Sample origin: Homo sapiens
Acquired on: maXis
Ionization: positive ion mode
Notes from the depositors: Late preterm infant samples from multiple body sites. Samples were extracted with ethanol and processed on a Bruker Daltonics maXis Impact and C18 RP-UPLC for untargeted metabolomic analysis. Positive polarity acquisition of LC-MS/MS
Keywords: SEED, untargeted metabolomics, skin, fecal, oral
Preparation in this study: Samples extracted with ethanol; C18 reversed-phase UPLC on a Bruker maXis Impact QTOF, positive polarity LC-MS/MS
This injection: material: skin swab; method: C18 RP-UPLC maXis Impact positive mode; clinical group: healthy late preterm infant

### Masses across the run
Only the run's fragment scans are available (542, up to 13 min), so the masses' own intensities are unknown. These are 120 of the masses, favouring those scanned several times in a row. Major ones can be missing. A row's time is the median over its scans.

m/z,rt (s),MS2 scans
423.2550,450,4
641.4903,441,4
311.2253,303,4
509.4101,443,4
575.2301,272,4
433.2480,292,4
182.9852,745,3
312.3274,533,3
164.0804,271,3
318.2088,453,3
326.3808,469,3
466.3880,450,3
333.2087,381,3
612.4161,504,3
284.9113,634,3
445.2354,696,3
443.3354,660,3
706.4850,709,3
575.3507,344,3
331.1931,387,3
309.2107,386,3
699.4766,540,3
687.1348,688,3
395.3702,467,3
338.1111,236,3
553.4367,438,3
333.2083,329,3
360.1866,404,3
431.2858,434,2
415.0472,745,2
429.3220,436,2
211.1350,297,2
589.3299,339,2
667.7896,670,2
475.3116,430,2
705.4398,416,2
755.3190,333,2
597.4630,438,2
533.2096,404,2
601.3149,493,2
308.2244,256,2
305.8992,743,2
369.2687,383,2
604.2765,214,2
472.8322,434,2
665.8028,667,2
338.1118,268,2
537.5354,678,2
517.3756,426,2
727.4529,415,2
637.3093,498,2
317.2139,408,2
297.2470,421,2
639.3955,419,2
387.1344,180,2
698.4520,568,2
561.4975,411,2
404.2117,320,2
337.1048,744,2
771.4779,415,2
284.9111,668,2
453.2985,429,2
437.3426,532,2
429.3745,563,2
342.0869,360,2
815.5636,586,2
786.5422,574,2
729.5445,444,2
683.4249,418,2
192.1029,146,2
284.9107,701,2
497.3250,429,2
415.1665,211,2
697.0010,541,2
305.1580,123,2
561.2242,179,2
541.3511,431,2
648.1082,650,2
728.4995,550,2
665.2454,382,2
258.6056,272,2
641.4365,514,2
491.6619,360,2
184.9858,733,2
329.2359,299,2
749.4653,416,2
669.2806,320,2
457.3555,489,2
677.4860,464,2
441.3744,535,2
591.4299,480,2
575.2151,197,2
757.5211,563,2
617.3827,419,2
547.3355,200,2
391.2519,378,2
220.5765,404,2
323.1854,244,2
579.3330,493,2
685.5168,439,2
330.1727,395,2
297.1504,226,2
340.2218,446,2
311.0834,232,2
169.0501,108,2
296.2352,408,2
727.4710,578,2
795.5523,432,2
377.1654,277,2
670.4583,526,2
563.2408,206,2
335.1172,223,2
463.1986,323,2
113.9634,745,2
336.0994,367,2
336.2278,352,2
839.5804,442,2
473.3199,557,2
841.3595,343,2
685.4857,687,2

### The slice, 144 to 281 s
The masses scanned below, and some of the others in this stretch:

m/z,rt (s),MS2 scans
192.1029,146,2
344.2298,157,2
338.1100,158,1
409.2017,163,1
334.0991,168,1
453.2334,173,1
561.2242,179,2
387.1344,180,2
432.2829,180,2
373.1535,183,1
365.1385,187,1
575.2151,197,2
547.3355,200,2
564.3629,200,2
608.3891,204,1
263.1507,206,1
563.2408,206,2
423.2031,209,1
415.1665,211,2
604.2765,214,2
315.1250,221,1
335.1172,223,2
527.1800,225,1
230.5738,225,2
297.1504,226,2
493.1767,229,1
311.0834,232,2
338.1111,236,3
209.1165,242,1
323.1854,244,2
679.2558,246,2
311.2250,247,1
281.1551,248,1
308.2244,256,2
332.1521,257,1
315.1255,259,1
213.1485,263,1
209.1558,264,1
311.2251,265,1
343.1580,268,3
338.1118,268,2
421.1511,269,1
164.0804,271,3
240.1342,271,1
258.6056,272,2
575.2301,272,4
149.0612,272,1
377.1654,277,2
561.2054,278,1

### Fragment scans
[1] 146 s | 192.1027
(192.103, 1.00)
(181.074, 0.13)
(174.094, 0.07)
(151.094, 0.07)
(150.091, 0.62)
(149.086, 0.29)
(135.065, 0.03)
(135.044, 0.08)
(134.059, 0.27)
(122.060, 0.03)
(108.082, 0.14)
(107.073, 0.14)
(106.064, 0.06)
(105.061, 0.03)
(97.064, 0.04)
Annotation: Composition C11H14NO2+; not identified further. Confidence 1.00. Class: Pyridines and derivatives.
Peaks: 192.103 C11H14NO2+ precursor | 150.091 C9H12NO+ loss of C2H2O | 135.044 C8H7O2+ loss of C3H7N | 134.059 C8H8NO+ loss of C3H6O | 122.060 C7H8NO+ loss of C4H6O | 108.082 C7H10N+ loss of C4H4O2 | 106.064 C7H8N+ loss of C4H6O2 | 97.064 C6H9O+ loss of C5H5NO

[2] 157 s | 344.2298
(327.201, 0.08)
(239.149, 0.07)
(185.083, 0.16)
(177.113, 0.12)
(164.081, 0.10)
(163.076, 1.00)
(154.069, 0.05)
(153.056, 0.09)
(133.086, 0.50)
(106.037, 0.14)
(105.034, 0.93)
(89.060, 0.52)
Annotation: [M+NH4]+ of C14H30O8: heptaethylene glycol, OCCOCCOCCOCCOCCOCCOCCO. Confidence 0.96.
Peaks: 327.201 C14H31O8+ loss of NH3 | 239.149 C10H23O6+ (*OCCOCCOCCOCCOCCO) | 185.083 C9H13O4+ | 177.113 C8H17O4+ (*CCOCCOCCOCCO) | 163.076 C10H11O2+ | 154.069 C4H12NO5+ | 153.056 C8H9O3+ | 133.086 C6H13O3+ (*CCOCCOCCO) | 105.034 C7H5O+ | 89.060 C4H9O2+ (*CCOCCO)
Chance of each structure for C14H30O8 [M+NH4]+: heptaethylene glycol, OCCOCCOCCOCCOCCOCCOCCO 96% | something else 4%

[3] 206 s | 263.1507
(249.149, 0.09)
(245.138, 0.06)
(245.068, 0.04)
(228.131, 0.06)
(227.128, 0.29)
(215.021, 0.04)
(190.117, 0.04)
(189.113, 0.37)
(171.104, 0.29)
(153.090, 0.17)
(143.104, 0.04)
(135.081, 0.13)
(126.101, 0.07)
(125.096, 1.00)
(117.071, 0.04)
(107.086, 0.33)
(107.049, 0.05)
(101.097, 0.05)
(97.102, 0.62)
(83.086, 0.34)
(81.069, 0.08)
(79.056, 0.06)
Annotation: C12H22O6, [M+H]+: MG 9:1;O2 or an isomer (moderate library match). The places of the oxygens and of any double bond are not determined. Compound class: monoacylglycerol.
Peaks: 245.138 C12H21O5+ loss of H2O | 227.128 C12H19O4+ loss of 2 H2O | 189.113 C9H17O4+ loss of C3H6O2 | 171.104 C9H15O3+ loss of C3H8O3 | 153.090 C9H13O2+ | 135.081 C9H11O+ | 125.096 C8H13O+ | 117.071 C9H9+ | 107.086 C8H11+ | 97.102 C7H13+ | 83.086 C6H11+ | 81.069 C6H9+ | 79.056 C6H7+

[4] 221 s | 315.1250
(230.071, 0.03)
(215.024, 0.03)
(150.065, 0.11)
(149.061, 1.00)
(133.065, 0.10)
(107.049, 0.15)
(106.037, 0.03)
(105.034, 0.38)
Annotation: [M+H]+ of C18H18O5: Diethylene glycol dibenzoate, O=C(OCCOCCOC(=O)c1ccccc1)c1ccccc1. Confidence 0.91. Class: Benzene and substituted derivatives.
Peaks: 149.061 C9H9O2+ (*CCOC(=O)c1ccccc1) | 133.065 C9H9O+ | 107.049 C7H7O+ (*C(=O)c1ccccc1) | 105.034 C7H5O+ benzoyl
Chance of each structure for C18H18O5 [M+H]+: Diethylene glycol dibenzoate, O=C(OCCOCCOC(=O)c1ccccc1)c1ccccc1 91% | something else 9%

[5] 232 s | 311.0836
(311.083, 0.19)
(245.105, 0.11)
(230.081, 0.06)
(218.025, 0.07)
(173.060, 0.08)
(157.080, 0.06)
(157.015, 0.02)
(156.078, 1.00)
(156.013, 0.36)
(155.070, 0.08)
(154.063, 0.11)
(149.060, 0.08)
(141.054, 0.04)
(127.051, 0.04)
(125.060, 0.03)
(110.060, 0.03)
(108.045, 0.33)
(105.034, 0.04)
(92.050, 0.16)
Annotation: [M+H]+ of C12H14N4O4S, probably Sulfadimethoxine, COc1cc(NS(=O)(=O)c2ccc(N)cc2)nc(OC)n1. Confidence 0.73. Class: Benzene and substituted derivatives. A better scan would help confirm this.
Peaks: 311.083 C12H15N4O4S+ precursor | 245.105 C12H13N4O2+ loss of H2O2S | 218.025 C6H8N3O4S+ (*S(=O)(=O)Nc1cc(OC)nc(OC)n1) | 156.078 C6H10N3O2+ (*Nc1cc(OC)nc(OC)n1) | 156.013 C6H6NO2S+ (*S(=O)(=O)c1ccc(N)cc1) | 155.070 C8H11O3+ | 154.063 C6H8N3O2+ (*Nc1cc(OC)nc(OC)n1) | 149.060 C9H9O2+ | 127.051 C5H7N2O2+ | 108.045 C6H6NO+ | 92.050 C6H6N+ (*c1ccc(N)cc1)
Chance of each structure for C12H14N4O4S [M+H]+: Sulfadimethoxine, COc1cc(NS(=O)(=O)c2ccc(N)cc2)nc(OC)n1 73% | sulphamoprine, COc1cc(OC)nc(NS(=O)(=O)c2ccc(N)cc2)n1 8% | Sulfadoxine, COc1ncnc(NS(=O)(=O)c2ccc(N)cc2)c1OC 5% | something else 14%

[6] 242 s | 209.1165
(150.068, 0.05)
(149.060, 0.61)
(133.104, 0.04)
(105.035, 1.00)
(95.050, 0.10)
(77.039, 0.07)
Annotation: Ion C12H17O3+, likely [M+H]+ of C12H16O3; structure open. Confidence 0.90. Class: Benzene and substituted derivatives. A better scan would help confirm this.
Peaks: 149.060 C9H9O2+ loss of C3H8O | 105.035 C7H5O+ | 95.050 C6H7O+ | 77.039 C6H5+
Chance of each structure for C12H16O3 [M+H]+: 2-propoxyethyl benzoate, CCCOCCOC(=O)c1ccccc1 30% | 2-propan-2-yloxyethyl benzoate, CC(C)OCCOC(=O)c1ccccc1 8% | something else 62%

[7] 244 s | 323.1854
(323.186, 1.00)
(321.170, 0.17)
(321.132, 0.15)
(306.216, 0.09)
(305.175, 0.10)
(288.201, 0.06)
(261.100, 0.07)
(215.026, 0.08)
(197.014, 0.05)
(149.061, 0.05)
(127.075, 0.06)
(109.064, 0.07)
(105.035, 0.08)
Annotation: Ion formula probably C18H27O5+.

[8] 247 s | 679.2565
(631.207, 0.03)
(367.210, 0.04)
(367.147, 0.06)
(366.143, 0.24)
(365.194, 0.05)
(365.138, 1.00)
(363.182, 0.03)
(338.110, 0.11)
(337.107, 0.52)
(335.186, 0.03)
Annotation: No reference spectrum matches. Formula candidates: C33H43O15+ 0.30.

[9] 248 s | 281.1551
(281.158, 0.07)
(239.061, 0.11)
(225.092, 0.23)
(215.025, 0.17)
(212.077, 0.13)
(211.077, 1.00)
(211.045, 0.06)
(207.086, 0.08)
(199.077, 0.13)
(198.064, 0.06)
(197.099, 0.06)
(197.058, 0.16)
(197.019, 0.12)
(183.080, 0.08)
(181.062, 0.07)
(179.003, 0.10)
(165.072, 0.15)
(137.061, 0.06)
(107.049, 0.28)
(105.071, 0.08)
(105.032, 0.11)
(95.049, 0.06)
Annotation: Ion C19H21O2+, likely [M+H]+ of C19H20O2; structure open. A better scan would help confirm this. Confidence 0.74.
Peaks: 225.092 C15H13O2+ loss of C4H8 | 211.077 C14H11O2+ loss of C5H10 | 199.077 C13H11O2+ loss of C6H10 | 197.099 C14H13O+ loss of C5H8O | 197.058 C13H9O2+ loss of C6H12 | 183.080 C13H11O+ loss of C6H10O | 165.072 C13H9+ | 137.061 C8H9O2+ | 107.049 C7H7O+ | 105.071 C8H9+ | 105.032 C7H5O+ | 95.049 C6H7O+
Chance of each structure for C19H20O2 [M+H]+: Oc1ccc2cc1-c1cc(ccc1O)CCCC=CCC2 (in silico) 6% | Oc1ccc2cc1Oc1ccc(cc1)CCCC=CCC2 4% | something else 90%

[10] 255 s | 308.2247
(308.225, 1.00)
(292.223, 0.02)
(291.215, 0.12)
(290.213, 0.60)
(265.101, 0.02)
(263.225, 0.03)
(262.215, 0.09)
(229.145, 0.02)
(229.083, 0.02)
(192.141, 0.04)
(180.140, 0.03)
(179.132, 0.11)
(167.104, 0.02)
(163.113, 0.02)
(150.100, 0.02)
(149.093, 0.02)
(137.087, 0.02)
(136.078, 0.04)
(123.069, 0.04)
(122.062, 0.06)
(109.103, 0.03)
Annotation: Ion C18H30NO3+, likely [M+H]+ of C18H29NO3; structure open. Confidence 0.99. Class: Pyridines and derivatives.
Peaks: 308.225 C18H30NO3+ precursor | 290.213 C18H28NO2+ loss of H2O | 262.215 C17H28NO+ loss of CH2O2 | 192.141 C12H18NO+ | 180.140 C11H18NO+ | 136.078 C8H10NO+ | 122.062 C7H8NO+ | 109.103 C8H13+

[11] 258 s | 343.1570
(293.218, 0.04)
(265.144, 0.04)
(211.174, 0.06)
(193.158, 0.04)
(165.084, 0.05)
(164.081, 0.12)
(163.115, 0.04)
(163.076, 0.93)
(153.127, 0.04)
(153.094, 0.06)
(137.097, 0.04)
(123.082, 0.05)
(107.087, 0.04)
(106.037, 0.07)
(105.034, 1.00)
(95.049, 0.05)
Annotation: [M+H]+ of C20H22O5; best candidate, uncertain: Di(propylene glycol) dibenzoate, CC(COCC(C)OC(=O)c1ccccc1)OC(=O)c1ccccc1. Confidence 0.59. Class: Benzene and substituted derivatives.
Peaks: 163.076 C10H11O2+ | 137.097 C9H13O+ | 123.082 C8H11O+ | 105.034 C7H5O+ | 95.049 C6H7O+
Chance of each structure for C20H22O5 [M+H]+: Di(propylene glycol) dibenzoate, CC(COCC(C)OC(=O)c1ccccc1)OC(=O)c1ccccc1 59% | 2-(2-benzoyloxypropoxy)propyl benzoate, CC(COC(=O)c1ccccc1)OCC(C)OC(=O)c1ccccc1 11% | 3-(3-benzoyloxypropoxy)propyl benzoate, O=C(OCCCOCCCOC(=O)c1ccccc1)c1ccccc1 10% | 2-(1-benzoyloxypropan-2-yloxy)propyl benzoate, CC(COC(=O)c1ccccc1)OC(C)COC(=O)c1ccccc1 9% | something else 11%

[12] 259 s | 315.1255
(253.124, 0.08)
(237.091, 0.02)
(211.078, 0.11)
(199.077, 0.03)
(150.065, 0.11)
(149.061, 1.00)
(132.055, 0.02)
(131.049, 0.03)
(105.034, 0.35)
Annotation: [M+H]+ of C18H18O5; probably Diethylene glycol dibenzoate, O=C(OCCOCCOC(=O)c1ccccc1)c1ccccc1 or a near isomer. Confidence 0.88.
Peaks: 253.124 C17H17O2+ loss of CH2O3 | 149.061 C9H9O2+ | 105.034 C7H5O+
Chance of each structure for C18H18O5 [M+H]+: Diethylene glycol dibenzoate, O=C(OCCOCCOC(=O)c1ccccc1)c1ccccc1 48% | something else 52%

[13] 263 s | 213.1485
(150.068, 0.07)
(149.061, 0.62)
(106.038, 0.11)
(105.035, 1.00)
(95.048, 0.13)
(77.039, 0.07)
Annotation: Ion formula probably C12H21O3+. The call may need more than this one scan. Confidence 0.75.
Peaks: 105.035 C7H5O+ | 95.048 C6H7O+ | 77.039 C6H5+

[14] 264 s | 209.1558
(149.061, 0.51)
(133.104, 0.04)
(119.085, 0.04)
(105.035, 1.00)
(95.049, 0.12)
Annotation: Composition C13H21O2+; not identified further. A better scan would help confirm this. Confidence 0.90.
Peaks: 119.085 C9H11+ loss of C4H10O2 | 105.035 C7H5O+ | 95.049 C6H7O+

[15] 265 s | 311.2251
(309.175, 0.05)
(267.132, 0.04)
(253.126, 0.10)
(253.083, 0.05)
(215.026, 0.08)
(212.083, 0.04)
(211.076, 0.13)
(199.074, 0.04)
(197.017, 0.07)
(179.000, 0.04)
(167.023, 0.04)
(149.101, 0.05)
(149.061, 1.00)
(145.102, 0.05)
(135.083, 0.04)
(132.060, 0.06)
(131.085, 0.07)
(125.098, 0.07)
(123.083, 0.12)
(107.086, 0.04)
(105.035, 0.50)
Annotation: Composition C18H31O4+; not identified further. A better scan would help confirm this. Confidence 0.96.
Peaks: 149.061 C9H9O2+ | 145.102 C11H13+ | 131.085 C10H11+ | 107.086 C8H11+ | 105.035 C7H5O+

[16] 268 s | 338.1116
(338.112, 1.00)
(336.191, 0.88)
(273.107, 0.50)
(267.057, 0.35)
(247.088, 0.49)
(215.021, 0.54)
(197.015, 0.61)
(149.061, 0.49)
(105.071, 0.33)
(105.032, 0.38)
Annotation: Ion formula probably C18H18NaO5+. What was isolated is the M+1 isotope of that ion.

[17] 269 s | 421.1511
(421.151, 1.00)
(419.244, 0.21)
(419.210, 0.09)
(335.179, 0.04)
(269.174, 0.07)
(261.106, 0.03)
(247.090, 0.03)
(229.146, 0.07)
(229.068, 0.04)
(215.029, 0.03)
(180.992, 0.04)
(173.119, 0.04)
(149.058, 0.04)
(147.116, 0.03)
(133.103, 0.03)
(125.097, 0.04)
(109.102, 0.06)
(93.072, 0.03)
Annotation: Ion formula probably C19H26NaO9+. A better scan would help confirm this.

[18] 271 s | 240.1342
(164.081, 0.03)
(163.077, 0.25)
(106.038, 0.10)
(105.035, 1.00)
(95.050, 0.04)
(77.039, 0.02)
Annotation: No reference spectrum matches. Formula candidates: C11H18N3O3+ 0.81. The first would be C11H17N3O3 as [M+H]+. Assuming C11H18N3O3+: fragment formulas: 163.077 C10H11O2+, 105.035 C7H5O+, 95.050 C6H7O+.

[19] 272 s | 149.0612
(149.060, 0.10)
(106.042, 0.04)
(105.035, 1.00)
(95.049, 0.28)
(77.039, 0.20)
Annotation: Composition C9H9O2+; not identified further. A better scan would help confirm this. Confidence 0.97.
Peaks: 149.060 C9H9O2+ precursor | 105.035 C7H5O+ loss of C2H4O | 95.049 C6H7O+ loss of C3H2O | 77.039 C6H5+ loss of C3H4O2
Chance of each structure: 2-Hydroxyethyl benzoate, O=C(OCCO)c1ccccc1 as [M+H-H2O]+ 22% | Vinyl benzoate, C=COC(=O)c1ccccc1 as [M+H]+ 15% | something else 63%

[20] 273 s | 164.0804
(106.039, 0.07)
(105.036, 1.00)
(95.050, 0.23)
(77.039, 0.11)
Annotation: Ion formula probably C10H11O2+. What was isolated is the M+1 isotope of that ion.

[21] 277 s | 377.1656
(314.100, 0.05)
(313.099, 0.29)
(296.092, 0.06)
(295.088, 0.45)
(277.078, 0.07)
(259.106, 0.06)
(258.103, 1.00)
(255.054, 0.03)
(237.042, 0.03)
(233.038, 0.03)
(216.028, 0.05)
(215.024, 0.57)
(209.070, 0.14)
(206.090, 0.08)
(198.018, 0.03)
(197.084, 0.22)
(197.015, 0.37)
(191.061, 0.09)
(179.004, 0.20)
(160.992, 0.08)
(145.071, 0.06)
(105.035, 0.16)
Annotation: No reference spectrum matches. Formula candidates: C18H25N4O3S+ 0.16.

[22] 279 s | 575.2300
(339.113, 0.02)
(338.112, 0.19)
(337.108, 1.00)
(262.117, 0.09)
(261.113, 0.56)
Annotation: Ion formula probably C31H36NaO9+. Confidence 0.60.

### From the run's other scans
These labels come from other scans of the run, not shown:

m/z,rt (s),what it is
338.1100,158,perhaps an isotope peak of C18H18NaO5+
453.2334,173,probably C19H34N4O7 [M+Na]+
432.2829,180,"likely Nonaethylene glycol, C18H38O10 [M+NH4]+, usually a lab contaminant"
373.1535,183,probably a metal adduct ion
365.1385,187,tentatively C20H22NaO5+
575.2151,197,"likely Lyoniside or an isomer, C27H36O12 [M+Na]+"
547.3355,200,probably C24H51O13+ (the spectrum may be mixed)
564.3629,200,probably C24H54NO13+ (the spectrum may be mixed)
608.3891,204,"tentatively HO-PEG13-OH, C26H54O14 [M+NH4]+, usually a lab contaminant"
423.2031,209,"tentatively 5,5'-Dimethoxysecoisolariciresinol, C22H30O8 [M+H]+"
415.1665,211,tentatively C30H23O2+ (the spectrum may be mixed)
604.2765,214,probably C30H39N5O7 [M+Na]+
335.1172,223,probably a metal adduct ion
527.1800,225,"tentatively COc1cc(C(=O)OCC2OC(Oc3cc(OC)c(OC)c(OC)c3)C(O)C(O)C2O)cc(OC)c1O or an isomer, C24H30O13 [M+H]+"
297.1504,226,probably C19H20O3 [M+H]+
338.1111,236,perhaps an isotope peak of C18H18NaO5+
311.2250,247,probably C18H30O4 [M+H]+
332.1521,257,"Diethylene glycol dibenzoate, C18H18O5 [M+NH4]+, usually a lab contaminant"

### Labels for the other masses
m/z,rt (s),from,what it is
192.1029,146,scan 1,C11H14NO2+
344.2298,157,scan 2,"heptaethylene glycol, C14H30O8 [M+NH4]+, usually a lab contaminant"
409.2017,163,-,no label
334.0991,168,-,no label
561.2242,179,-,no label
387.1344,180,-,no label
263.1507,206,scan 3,"tentatively MG 9:1;O2 or an isomer, C12H22O6 [M+H]+"
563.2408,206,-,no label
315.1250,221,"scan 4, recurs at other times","Diethylene glycol dibenzoate, C18H18O5 [M+H]+, usually a lab contaminant (perhaps background, or a peak's tail)"
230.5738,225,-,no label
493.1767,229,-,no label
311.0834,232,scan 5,"likely Sulfadimethoxine, C12H14N4O4S [M+H]+, often an added standard"
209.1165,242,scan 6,probably C12H16O3 [M+H]+
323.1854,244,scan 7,tentatively C18H27O5+
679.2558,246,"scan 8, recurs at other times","no label (perhaps background, or a peak's tail)"
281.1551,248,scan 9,probably C19H20O2 [M+H]+
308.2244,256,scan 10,probably C18H29NO3 [M+H]+
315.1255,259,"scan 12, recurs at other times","likely Diethylene glycol dibenzoate or an isomer, C18H18O5 [M+H]+, usually a lab contaminant (perhaps background, or a peak's tail)"
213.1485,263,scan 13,tentatively C12H21O3+
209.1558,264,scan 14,probably C13H21O2+
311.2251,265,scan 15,probably C18H31O4+
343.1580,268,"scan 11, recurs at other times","tentatively Di(propylene glycol) dibenzoate, C20H22O5 [M+H]+, usually a lab contaminant (perhaps background, or a peak's tail)"
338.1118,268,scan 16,perhaps an isotope peak of C18H18NaO5+
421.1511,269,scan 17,tentatively C19H26NaO9+
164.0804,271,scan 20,perhaps an isotope peak of C10H11O2+
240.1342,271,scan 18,no label
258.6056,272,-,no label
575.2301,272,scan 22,tentatively C31H36NaO9+
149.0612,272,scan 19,probably C9H9O2+
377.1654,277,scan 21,no label
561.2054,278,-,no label